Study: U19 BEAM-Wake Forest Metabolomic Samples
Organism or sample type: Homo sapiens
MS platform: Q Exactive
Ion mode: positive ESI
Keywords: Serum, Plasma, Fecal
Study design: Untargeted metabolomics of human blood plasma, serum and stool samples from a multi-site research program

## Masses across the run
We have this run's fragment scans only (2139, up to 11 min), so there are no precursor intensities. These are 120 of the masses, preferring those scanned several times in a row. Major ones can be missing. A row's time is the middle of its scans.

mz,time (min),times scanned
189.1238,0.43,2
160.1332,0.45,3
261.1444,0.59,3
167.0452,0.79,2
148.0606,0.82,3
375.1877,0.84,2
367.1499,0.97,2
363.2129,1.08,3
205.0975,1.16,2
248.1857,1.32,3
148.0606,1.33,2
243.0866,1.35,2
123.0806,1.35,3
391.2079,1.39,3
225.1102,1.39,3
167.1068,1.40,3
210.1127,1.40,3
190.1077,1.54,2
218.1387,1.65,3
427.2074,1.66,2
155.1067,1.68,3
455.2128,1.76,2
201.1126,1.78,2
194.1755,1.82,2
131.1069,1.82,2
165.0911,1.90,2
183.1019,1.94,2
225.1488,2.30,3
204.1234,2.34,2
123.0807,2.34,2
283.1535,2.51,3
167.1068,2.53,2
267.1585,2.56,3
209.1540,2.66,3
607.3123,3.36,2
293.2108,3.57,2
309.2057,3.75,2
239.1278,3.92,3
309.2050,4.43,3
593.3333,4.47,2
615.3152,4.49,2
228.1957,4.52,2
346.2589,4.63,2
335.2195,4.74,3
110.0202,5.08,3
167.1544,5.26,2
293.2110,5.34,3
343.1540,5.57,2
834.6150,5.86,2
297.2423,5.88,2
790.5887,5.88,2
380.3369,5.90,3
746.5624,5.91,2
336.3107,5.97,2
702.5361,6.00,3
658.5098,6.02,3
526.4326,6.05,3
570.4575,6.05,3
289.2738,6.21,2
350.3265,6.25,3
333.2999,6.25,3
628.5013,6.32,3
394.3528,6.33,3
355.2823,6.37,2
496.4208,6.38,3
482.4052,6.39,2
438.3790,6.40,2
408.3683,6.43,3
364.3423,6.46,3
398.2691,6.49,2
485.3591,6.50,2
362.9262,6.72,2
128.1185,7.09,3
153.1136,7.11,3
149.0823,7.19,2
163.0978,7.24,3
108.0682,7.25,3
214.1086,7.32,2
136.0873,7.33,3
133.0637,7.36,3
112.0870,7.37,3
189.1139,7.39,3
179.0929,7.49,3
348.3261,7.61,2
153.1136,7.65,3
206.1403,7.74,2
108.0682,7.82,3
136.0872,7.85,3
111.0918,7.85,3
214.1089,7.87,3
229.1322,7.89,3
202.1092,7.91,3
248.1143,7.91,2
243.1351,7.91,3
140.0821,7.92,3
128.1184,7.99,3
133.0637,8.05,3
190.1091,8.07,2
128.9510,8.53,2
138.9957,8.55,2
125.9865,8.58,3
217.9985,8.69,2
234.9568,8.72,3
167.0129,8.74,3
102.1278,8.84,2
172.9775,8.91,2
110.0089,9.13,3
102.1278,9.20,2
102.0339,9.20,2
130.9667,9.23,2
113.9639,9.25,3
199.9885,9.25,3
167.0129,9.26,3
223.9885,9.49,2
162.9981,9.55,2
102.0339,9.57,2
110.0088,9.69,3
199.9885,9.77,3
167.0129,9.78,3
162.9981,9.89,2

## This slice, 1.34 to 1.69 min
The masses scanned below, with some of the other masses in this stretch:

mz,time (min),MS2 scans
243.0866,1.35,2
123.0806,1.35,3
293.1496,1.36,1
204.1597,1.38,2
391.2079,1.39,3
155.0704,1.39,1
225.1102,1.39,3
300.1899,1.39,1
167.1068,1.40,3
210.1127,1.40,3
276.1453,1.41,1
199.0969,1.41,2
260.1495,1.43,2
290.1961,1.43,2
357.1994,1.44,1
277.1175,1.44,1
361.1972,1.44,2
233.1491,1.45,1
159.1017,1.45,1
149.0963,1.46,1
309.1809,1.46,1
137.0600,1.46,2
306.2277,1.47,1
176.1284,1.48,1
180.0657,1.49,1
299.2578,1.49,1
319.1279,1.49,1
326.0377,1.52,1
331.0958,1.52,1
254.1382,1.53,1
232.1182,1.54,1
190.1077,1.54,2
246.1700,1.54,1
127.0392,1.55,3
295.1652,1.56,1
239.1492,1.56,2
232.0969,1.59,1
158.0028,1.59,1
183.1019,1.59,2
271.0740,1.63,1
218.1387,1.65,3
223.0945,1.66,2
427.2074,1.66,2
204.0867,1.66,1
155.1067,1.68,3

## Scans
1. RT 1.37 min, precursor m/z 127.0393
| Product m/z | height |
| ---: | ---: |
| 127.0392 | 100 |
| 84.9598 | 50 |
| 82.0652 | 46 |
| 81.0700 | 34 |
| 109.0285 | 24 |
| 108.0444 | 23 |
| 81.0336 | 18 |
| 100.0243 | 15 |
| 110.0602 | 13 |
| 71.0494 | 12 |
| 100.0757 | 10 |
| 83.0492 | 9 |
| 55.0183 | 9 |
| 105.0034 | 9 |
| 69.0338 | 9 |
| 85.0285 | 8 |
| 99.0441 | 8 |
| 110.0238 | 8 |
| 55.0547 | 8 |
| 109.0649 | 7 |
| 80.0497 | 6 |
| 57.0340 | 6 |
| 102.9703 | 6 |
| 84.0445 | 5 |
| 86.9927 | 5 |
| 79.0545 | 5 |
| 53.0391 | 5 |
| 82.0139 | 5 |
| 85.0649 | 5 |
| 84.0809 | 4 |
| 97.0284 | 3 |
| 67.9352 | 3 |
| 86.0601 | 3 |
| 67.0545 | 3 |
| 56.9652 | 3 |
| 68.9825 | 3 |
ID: Ion formula probably C6H7O3+. A better scan would help confirm this.

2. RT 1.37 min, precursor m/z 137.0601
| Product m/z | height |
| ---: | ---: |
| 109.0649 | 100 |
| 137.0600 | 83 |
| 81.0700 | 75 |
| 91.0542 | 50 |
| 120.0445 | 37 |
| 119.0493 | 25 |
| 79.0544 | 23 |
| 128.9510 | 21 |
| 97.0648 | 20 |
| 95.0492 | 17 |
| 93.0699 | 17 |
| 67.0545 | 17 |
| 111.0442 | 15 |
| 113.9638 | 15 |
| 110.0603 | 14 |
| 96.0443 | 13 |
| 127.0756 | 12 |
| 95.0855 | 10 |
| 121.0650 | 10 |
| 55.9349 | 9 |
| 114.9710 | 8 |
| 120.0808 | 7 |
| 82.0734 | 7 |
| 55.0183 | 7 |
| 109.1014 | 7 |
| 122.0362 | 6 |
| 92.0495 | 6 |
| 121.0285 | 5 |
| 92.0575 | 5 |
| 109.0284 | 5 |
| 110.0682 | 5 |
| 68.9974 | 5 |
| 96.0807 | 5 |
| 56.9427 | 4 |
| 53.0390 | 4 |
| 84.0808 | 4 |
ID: The ion is C8H9O2+.
Peaks: m/z 137.0600 C8H9O2+ precursor | m/z 121.0285 C7H5O2+ (CH4 lost) | m/z 119.0493 C8H7O+ (H2O lost) | m/z 111.0442 C6H7O2+ (C2H2 lost) | m/z 109.0649 C7H9O+ (CO lost) | m/z 109.0284 C6H5O2+ (C2H4 lost) | m/z 95.0492 C6H7O+ (C2H2O lost) | m/z 93.0699 C7H9+ (CO2 lost) | m/z 91.0542 C7H7+ (CH2O2 lost) | m/z 81.0700 C6H9+ (C2O2 lost) | m/z 79.0544 C6H7+ (C2H2O2 lost) | m/z 68.9974 C3HO2+ (C5H8 lost) | m/z 67.0545 C5H7+ (C3H2O2 lost) | m/z 55.0183 C3H3O+ (C5H6O lost) | m/z 53.0390 C4H5+ (C4H4O2 lost)

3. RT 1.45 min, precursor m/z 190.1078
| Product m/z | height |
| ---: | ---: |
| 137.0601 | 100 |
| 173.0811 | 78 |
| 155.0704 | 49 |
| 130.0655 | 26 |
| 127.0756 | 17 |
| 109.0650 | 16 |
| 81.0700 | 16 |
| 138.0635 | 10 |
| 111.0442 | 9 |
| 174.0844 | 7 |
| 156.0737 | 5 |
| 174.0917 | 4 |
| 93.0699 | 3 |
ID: Ion C8H16NO4+, likely [M+NH4]+ of C8H12O4; structure open.
Peaks: m/z 173.0811 C8H13O4+ (NH3 lost) | m/z 155.0704 C8H11O3+ (H2O + NH3 lost) | m/z 137.0601 C8H9O2+ (2 H2O + NH3 lost) | m/z 127.0756 C7H11O2+ (CH5NO2 lost) | m/z 111.0442 C6H7O2+ | m/z 109.0650 C7H9O+ | m/z 81.0700 C6H9+

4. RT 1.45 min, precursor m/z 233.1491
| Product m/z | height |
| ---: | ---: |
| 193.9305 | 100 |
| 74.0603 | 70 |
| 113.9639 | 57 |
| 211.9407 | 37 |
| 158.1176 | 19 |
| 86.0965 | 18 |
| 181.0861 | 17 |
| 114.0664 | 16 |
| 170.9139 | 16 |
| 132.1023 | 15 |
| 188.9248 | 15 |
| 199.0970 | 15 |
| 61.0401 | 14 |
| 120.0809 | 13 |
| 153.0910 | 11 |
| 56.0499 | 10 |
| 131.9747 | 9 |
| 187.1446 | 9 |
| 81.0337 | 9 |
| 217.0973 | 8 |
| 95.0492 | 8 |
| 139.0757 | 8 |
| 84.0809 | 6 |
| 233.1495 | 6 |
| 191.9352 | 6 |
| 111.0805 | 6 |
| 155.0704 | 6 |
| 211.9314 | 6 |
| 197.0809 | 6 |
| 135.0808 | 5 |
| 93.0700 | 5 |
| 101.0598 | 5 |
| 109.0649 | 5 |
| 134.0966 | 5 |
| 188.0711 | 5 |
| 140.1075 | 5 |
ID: Ion C10H21N2O4+, likely [M+H]+ of C10H20N2O4; structure open. Much of the strong signal is not assigned to this ion.

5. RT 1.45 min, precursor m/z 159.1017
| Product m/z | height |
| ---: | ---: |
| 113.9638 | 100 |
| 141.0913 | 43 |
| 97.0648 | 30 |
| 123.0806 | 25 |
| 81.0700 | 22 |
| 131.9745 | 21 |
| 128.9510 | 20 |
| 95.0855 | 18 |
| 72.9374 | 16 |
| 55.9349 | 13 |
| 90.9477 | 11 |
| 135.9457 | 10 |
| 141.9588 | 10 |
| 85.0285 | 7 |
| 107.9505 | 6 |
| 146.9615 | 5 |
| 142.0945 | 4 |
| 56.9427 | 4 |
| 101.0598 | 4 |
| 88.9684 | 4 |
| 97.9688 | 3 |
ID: Ion C8H15O3+, likely [M+H]+ of C8H14O3; structure open. Much of the strong signal is not assigned to this ion.

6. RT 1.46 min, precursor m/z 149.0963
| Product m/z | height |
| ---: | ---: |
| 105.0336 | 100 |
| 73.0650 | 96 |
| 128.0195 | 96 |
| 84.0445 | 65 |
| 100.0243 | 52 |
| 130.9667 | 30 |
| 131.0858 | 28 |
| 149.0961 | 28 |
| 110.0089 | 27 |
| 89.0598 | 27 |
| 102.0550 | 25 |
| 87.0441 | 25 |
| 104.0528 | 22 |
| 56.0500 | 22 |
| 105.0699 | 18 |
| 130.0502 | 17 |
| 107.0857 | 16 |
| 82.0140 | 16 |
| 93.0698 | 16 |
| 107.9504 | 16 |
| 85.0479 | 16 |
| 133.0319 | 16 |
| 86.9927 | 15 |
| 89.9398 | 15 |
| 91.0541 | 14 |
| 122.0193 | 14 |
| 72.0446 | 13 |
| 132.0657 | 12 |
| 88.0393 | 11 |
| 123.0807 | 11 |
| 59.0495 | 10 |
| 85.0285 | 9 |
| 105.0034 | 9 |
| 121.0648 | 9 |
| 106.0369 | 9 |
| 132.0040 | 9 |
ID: The ion is C10H13O+. Much of the strong signal is not assigned to this ion.

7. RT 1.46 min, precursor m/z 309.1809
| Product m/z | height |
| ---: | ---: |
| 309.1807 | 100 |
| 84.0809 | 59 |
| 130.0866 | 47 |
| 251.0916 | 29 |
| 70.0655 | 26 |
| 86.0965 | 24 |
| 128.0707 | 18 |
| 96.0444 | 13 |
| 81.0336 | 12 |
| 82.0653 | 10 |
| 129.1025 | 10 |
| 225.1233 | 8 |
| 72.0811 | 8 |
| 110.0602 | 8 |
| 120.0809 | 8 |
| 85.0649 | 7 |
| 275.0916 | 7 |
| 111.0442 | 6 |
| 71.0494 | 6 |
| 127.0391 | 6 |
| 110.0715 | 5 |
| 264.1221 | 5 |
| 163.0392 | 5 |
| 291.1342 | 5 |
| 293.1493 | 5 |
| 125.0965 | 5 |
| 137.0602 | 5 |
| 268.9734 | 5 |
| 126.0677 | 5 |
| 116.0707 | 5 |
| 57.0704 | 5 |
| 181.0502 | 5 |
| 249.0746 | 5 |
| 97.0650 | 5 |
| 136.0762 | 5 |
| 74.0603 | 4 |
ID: Ion formula probably C16H25N2O4+.
Peaks: m/z 309.1807 C16H25N2O4+ precursor | m/z 293.1493 C15H21N2O4+ (CH4 lost) | m/z 225.1233 C11H17N2O3+ (C5H8O lost) | m/z 181.0502 C9H9O4+ | m/z 163.0392 C9H7O3+ | m/z 137.0602 C8H9O2+ | m/z 136.0762 C8H10NO+ | m/z 130.0866 C6H12NO2+ | m/z 129.1025 C6H13N2O+ | m/z 128.0707 C6H10NO2+ | m/z 127.0391 C6H7O3+ | m/z 125.0965 C8H13O+ | m/z 120.0809 C8H10N+ | m/z 116.0707 C5H10NO2+ | m/z 111.0442 C6H7O2+ | m/z 110.0602 C6H8NO+ | m/z 97.0650 C6H9O+ | m/z 96.0444 C5H6NO+ | m/z 86.0965 C5H12N+ | m/z 85.0649 C5H9O+ | m/z 84.0809 C5H10N+ | m/z 82.0653 C5H8N+ | m/z 81.0336 C5H5O+ | m/z 74.0603 C3H8NO+ | m/z 72.0811 C4H10N+ | m/z 71.0494 C4H7O+ | m/z 70.0655 C4H8N+ | m/z 57.0704 C4H9+

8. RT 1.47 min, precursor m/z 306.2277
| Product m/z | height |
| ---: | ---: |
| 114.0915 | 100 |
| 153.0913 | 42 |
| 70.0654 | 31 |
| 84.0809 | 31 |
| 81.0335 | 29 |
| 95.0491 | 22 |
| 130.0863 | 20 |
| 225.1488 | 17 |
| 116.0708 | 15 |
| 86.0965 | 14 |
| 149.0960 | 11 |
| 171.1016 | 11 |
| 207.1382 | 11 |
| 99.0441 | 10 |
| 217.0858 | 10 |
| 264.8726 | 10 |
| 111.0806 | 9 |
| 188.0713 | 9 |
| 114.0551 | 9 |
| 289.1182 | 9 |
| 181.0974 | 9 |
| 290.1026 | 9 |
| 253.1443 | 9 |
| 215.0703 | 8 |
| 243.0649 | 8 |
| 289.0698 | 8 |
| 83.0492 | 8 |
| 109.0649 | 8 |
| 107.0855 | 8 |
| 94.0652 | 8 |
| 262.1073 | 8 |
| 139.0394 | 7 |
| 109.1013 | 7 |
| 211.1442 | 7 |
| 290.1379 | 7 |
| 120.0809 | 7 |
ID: Ion formula probably C15H32NO5+. A better scan would help confirm this.
Peaks: m/z 225.1488 C13H21O3+ | m/z 207.1382 C13H19O2+ | m/z 153.0913 C9H13O2+ | m/z 149.0960 C10H13O+ | m/z 139.0394 C7H7O3+ | m/z 111.0806 C7H11O+ | m/z 109.1013 C8H13+ | m/z 109.0649 C7H9O+ | m/z 107.0855 C8H11+ | m/z 99.0441 C5H7O2+ | m/z 95.0491 C6H7O+ | m/z 83.0492 C5H7O+ | m/z 81.0335 C5H5O+

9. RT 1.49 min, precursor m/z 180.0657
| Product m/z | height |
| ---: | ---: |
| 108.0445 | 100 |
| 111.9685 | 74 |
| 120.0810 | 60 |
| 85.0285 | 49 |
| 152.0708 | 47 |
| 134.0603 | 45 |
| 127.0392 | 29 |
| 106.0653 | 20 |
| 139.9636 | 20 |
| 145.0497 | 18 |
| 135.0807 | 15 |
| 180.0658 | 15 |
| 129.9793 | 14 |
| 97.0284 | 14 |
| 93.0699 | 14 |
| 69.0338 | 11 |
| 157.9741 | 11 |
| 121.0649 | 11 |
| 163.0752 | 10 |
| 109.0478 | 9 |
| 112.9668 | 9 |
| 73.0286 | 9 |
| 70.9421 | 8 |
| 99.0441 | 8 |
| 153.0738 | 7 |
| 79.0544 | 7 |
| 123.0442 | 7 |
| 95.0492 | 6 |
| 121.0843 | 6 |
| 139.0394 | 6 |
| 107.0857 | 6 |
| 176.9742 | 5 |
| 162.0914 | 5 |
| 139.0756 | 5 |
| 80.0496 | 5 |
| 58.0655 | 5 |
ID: Neutral losses: CO to 152.0708, CH2O2 to 134.0603, C2H2O3 to 106.0653. Small ions: 152.0708 C8H10NO2+, 139.0394 C7H7O3+, 127.0392 C6H7O3+, 123.0442 C7H7O2+, 121.0649 C8H9O+, 120.0810 C8H10N+, 108.0445 C6H6NO+, 106.0653 C7H8N+, 99.0441 C5H7O2+, 97.0284 C5H5O2+, 95.0492 C6H7O+, 93.0699 C7H9+, 85.0285 C4H5O2+, 80.0496 C5H6N+, 79.0544 C6H7+, 73.0286 C3H5O2+, 69.0338 C4H5O+. Possible markers: 120.0810 (phenylalanine immonium).

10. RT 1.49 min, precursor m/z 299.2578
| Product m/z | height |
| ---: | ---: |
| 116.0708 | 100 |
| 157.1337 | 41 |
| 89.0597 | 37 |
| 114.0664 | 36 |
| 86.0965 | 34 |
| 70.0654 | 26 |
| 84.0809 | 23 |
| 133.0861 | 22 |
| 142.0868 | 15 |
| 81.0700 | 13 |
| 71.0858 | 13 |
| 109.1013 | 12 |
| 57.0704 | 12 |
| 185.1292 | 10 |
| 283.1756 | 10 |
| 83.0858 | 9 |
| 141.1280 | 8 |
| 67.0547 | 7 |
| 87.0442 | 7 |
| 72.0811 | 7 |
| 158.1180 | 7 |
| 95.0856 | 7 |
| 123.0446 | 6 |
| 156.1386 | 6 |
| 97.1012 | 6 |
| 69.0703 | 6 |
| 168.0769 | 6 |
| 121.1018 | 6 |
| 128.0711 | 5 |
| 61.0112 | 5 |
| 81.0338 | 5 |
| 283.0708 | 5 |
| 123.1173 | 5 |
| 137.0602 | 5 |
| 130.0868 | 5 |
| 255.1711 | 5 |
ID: Small ions: 141.1280 C9H17O+, 133.0861 C6H13O3+, 123.1173 C9H15+, 109.1013 C8H13+, 97.1012 C7H13+, 95.0856 C7H11+, 89.0597 C4H9O2+, 87.0442 C4H7O2+, 86.0965 C5H12N+, 84.0809 C5H10N+, 83.0858 C6H11+, 81.0700 C6H9+, 81.0338 C5H5O+, 72.0811 C4H10N+, 71.0858 C5H11+, 70.0654 C4H8N+, 69.0703 C5H9+, 67.0547 C5H7+, 57.0704 C4H9+. Possible markers: 133.0861 (polyethylene glycol unit), 89.0597 (polyethylene glycol unit), 86.0965 (leucine or isoleucine immonium).

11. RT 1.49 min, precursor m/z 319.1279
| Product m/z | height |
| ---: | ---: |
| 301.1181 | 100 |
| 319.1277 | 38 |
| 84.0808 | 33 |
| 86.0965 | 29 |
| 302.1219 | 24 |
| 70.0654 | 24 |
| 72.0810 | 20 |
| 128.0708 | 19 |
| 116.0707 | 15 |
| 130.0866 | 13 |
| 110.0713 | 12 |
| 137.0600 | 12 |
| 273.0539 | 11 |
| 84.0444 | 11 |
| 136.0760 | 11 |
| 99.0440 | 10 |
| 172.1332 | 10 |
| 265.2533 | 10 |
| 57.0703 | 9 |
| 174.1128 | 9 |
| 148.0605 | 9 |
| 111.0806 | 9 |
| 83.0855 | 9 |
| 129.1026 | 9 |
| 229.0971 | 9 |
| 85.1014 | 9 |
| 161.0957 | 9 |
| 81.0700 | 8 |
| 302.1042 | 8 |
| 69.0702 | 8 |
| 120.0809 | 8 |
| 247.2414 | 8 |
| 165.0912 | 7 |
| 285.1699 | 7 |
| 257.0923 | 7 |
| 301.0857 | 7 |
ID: Ion formula probably C16H19N2O5+. A better scan would help confirm this.
Structure candidates for C16H18N2O5 [M+H]+, most likely first: OCc1cc2c([nH]c3ccccc32)c(C(O)C(O)C(O)CO)n1 (7%) | 1-(1H-perimidin-2-yl)pentane-1,2,3,4,5-pentol, OCC(O)C(O)C(O)C(O)C1=Nc2cccc3cccc(c23)N1 (3%) | something else (90%)
Peaks: m/z 319.1277 C16H19N2O5+ precursor | m/z 301.1181 C16H17N2O4+ (H2O lost) | m/z 257.0923 C14H13N2O3+ (C2H6O2 lost) | m/z 229.0971 C13H13N2O2+ (C3H6O3 lost) | m/z 165.0912 C10H13O2+ | m/z 161.0957 C11H13O+ | m/z 148.0605 C5H10NO4+ | m/z 137.0600 C8H9O2+ | m/z 136.0760 C8H10NO+ | m/z 130.0866 C6H12NO2+ | m/z 129.1026 C6H13N2O+ | m/z 128.0708 C6H10NO2+ | m/z 120.0809 C8H10N+ | m/z 116.0707 C5H10NO2+ | m/z 111.0806 C7H11O+ | m/z 99.0440 C5H7O2+ | m/z 86.0965 C5H12N+ | m/z 85.1014 C6H13+ | m/z 84.0808 C5H10N+ | m/z 84.0444 C4H6NO+ | m/z 83.0855 C6H11+ | m/z 81.0700 C6H9+ | m/z 72.0810 C4H10N+ | m/z 70.0654 C4H8N+ | m/z 69.0702 C5H9+ | m/z 57.0703 C4H9+

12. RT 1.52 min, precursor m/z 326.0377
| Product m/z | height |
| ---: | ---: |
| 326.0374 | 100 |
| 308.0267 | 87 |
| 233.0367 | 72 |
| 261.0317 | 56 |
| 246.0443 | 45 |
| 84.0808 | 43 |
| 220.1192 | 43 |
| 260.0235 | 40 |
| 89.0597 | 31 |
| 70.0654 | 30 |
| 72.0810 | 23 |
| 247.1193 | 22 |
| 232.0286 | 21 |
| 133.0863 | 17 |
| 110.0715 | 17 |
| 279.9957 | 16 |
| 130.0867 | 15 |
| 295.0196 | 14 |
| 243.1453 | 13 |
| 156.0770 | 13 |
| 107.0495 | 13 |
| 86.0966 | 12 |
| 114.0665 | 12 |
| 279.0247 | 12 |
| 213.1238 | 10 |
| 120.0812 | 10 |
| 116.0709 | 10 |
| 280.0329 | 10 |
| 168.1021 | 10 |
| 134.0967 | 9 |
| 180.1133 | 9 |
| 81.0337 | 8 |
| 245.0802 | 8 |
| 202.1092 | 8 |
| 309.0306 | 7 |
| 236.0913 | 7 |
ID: [M+H]+ of C11H11N5O3S2, probably Urothion, CSc1c(C(O)CO)sc2nc3nc(N)[nH]c(=O)c3nc12.
Structure candidates for C11H11N5O3S2 [M+H]+, most likely first: Urothion, CSc1c(C(O)CO)sc2nc3nc(N)[nH]c(=O)c3nc12 (73%) | something else (27%)
Peaks: m/z 326.0374 C11H12N5O3S2+ precursor | m/z 308.0267 C11H10N5O2S2+ (H2O lost) | m/z 295.0196 C10H9N5O2S2+• | m/z 280.0329 C10H10N5OS2+ (CH2O2 lost) | m/z 279.9957 C9H6N5O2S2+ (C2H6O lost) | m/z 279.0247 C10H9N5OS2+• | m/z 261.0317 C10H7N5O2S+• | m/z 260.0235 C10H6N5O2S+ | m/z 246.0443 C10H8N5OS+ (CH4O2S lost) | m/z 233.0367 C9H7N5OS+• | m/z 232.0286 C9H6N5OS+ (C2H6O2S lost) | m/z 202.1092 C10H12N5+ | m/z 134.0967 C9H12N+ | m/z 120.0812 C8H10N+ | m/z 114.0665 C4H8N3O+ | m/z 110.0715 C5H8N3+ | m/z 107.0495 C7H7O+ | m/z 81.0337 C5H5O+ | m/z 70.0654 C4H8N+

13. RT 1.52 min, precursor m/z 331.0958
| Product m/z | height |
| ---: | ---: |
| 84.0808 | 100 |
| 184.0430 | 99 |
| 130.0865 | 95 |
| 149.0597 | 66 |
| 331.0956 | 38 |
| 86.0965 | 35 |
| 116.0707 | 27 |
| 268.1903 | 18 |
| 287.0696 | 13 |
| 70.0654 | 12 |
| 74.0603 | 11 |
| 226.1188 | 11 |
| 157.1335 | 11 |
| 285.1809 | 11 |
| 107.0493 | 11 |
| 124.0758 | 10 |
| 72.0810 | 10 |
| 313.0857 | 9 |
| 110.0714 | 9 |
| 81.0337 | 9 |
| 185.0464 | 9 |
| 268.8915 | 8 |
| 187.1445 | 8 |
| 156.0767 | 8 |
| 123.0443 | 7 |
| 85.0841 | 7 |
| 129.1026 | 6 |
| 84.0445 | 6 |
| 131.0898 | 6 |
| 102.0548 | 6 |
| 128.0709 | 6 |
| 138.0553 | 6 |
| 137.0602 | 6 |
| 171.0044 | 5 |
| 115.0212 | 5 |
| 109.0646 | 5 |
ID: Ion formula probably C13H19N2O6S+.
Peaks: m/z 331.0956 C13H19N2O6S+ precursor | m/z 313.0857 C13H17N2O5S+ (H2O lost) | m/z 287.0696 C11H15N2O5S+ (C2H4O lost) | m/z 184.0430 C8H10NO2S+ | m/z 171.0044 C5H3N2O5+ | m/z 149.0597 C9H9O2+ | m/z 138.0553 C7H8NO2+ | m/z 137.0602 C8H9O2+ | m/z 130.0865 C6H12NO2+ | m/z 129.1026 C6H13N2O+ | m/z 128.0709 C6H10NO2+ | m/z 124.0758 C7H10NO+ | m/z 123.0443 C7H7O2+ | m/z 116.0707 C5H10NO2+ | m/z 115.0212 C5H7OS+ | m/z 109.0646 C7H9O+ | m/z 107.0493 C7H7O+ | m/z 102.0548 C4H8NO2+ | m/z 86.0965 C5H12N+ | m/z 84.0808 C5H10N+ | m/z 84.0445 C4H6NO+ | m/z 81.0337 C5H5O+ | m/z 74.0603 C3H8NO+ | m/z 72.0810 C4H10N+ | m/z 70.0654 C4H8N+

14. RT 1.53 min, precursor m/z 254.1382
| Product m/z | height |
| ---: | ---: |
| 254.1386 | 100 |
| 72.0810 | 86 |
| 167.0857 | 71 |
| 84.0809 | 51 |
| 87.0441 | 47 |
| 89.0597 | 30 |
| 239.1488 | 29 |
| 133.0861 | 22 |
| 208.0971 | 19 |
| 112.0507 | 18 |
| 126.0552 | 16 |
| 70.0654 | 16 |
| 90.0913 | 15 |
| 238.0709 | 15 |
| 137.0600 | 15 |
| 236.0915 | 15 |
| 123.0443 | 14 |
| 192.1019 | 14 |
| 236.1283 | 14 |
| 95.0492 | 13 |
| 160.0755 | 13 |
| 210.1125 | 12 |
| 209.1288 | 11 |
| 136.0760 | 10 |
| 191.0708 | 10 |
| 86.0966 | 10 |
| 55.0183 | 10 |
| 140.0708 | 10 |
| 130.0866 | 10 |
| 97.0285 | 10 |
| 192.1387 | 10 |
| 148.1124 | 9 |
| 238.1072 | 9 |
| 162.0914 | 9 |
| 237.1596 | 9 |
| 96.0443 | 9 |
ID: Ion C13H20NO4+, likely [M+H]+ of C13H19NO4; structure open.
Peaks: m/z 254.1386 C13H20NO4+ precursor | m/z 238.1072 C12H16NO4+ (CH4 lost) | m/z 236.1283 C13H18NO3+ (H2O lost) | m/z 210.1125 C11H16NO3+ (C2H4O lost) | m/z 208.0971 C11H14NO3+ (C2H6O lost) | m/z 192.1387 C12H18NO+ (CH2O3 lost) | m/z 192.1019 C11H14NO2+ (C2H6O2 lost) | m/z 191.0708 C11H11O3+ | m/z 162.0914 C10H12NO+ (C3H8O3 lost) | m/z 160.0755 C10H10NO+ | m/z 148.1124 C10H14N+ | m/z 140.0708 C7H10NO2+ | m/z 137.0600 C8H9O2+ | m/z 136.0760 C8H10NO+ | m/z 133.0861 C6H13O3+ | m/z 130.0866 C6H12NO2+ | m/z 126.0552 C6H8NO2+ | m/z 123.0443 C7H7O2+ | m/z 97.0285 C5H5O2+ | m/z 96.0443 C5H6NO+ | m/z 95.0492 C6H7O+ | m/z 90.0913 C4H12NO+ | m/z 89.0597 C4H9O2+ | m/z 87.0441 C4H7O2+ | m/z 86.0966 C5H12N+ | m/z 84.0809 C5H10N+ | m/z 72.0810 C4H10N+ | m/z 70.0654 C4H8N+ | m/z 55.0183 C3H3O+

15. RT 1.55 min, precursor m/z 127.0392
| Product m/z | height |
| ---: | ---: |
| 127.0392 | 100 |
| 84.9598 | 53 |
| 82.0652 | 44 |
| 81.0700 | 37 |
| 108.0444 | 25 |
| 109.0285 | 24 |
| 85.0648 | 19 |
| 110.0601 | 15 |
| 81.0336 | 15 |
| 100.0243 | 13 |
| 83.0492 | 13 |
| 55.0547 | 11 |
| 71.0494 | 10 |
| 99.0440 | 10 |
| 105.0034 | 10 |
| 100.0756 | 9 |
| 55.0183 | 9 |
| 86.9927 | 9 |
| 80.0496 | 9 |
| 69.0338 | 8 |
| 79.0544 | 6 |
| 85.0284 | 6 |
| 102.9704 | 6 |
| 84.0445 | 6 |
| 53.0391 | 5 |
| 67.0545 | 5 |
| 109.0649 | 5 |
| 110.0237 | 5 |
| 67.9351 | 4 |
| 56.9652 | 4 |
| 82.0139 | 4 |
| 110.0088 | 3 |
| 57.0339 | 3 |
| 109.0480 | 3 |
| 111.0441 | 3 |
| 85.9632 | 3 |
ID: Ion formula probably C6H7O3+. A better scan would help confirm this.

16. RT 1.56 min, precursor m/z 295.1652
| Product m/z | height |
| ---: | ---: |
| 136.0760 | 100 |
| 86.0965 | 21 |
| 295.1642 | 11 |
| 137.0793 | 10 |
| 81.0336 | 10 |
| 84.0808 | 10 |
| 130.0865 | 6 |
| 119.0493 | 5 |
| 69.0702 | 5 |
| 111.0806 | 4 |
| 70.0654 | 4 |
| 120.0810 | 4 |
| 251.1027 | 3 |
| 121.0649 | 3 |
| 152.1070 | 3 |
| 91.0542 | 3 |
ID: [M+H]+ of C15H22N2O4; probably H-Tyr-Ile-OH, CCC(C)C(NC(=O)C(N)Cc1ccc(O)cc1)C(=O)O or a near isomer.
Structure candidates for C15H22N2O4 [M+H]+, most likely first: H-Tyr-Ile-OH, CCC(C)C(NC(=O)C(N)Cc1ccc(O)cc1)C(=O)O (16%) | H-Tyr-Leu-OH, CC(C)CC(NC(=O)C(N)Cc1ccc(O)cc1)C(=O)O (9%) | something else (75%)
Peaks: m/z 295.1642 C15H23N2O4+ precursor | m/z 136.0760 C8H10NO+ | m/z 130.0865 C6H12NO2+ | m/z 120.0810 C8H10N+ | m/z 119.0493 C8H7O+ | m/z 111.0806 C7H11O+ | m/z 86.0965 C5H12N+ | m/z 84.0808 C5H10N+ | m/z 81.0336 C5H5O+ | m/z 70.0654 C4H8N+ | m/z 69.0702 C5H9+

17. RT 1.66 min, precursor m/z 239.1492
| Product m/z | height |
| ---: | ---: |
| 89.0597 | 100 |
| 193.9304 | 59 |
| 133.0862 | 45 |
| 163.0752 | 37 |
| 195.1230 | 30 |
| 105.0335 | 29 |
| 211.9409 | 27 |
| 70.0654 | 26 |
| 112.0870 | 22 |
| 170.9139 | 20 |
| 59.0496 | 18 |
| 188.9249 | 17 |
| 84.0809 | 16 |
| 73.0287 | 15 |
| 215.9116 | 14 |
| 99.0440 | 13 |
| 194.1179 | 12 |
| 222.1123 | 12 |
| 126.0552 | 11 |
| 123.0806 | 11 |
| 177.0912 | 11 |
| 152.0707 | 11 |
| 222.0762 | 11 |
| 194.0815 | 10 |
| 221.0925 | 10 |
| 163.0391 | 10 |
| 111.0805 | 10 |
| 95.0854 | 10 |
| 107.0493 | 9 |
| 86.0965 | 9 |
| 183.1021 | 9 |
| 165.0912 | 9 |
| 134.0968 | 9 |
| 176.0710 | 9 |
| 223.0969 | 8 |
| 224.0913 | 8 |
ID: Small ions: 152.0707 C8H10NO2+, 134.0968 C9H12N+, 133.0862 C6H13O3+, 126.0552 C6H8NO2+, 112.0870 C5H10N3+, 89.0597 C4H9O2+, 86.0965 C5H12N+, 84.0809 C5H10N+, 70.0654 C4H8N+, 59.0496 C3H7O+. Possible markers: 133.0862 (polyethylene glycol unit), 89.0597 (polyethylene glycol unit), 84.0809 (lysine or pipecolate immonium).

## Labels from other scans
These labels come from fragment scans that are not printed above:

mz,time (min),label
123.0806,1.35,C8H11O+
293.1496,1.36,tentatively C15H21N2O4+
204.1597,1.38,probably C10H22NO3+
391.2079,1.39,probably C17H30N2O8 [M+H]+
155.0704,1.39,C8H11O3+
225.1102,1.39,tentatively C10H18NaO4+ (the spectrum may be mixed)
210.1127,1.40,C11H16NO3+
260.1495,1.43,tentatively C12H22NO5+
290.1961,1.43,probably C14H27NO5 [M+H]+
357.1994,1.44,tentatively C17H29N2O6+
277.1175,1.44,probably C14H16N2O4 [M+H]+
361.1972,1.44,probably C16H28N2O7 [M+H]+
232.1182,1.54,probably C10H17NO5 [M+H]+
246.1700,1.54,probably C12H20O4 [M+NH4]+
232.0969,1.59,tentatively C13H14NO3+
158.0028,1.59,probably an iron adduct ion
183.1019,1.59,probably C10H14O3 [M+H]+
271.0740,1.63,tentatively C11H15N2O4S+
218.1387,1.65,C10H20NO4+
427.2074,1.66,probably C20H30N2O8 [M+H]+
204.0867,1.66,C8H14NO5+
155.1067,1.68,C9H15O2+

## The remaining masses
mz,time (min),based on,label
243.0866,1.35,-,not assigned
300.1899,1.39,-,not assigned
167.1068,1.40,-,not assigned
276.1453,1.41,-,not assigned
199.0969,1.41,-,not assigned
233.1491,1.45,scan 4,probably C10H20N2O4 [M+H]+ (the spectrum may be mixed)
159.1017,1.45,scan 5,probably C8H14O3 [M+H]+ (the spectrum may be mixed)
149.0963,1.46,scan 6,probably C10H13O+ (the spectrum may be mixed)
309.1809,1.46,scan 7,tentatively C16H25N2O4+
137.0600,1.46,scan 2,C8H9O2+
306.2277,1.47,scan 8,tentatively C15H32NO5+
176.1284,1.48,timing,probably [M+NH4]+ of the molecule that gives 159.1017 (C8H14O3)
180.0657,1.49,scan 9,not assigned
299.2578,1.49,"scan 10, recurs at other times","not assigned (perhaps background, or a peak's tail)"
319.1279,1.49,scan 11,tentatively C16H19N2O5+
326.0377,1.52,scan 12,"likely Urothion, C11H11N5O3S2 [M+H]+"
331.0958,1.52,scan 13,tentatively C13H19N2O6S+
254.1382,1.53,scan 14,probably C13H19NO4 [M+H]+
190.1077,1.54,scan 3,probably C8H12O4 [M+NH4]+
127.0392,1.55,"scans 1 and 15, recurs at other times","tentatively C6H7O3+ (perhaps background, or a peak's tail)"
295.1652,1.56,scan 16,"likely H-Tyr-Ile-OH or an isomer, C15H22N2O4 [M+H]+"
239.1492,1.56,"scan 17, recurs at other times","not assigned (perhaps background, or a peak's tail)"
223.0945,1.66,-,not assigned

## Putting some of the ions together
- At 1.45 min, 2 masses probably come from one molecule, C8H14O3: 159.1017 [M+H]+ and 176.1284 [M+NH4]+.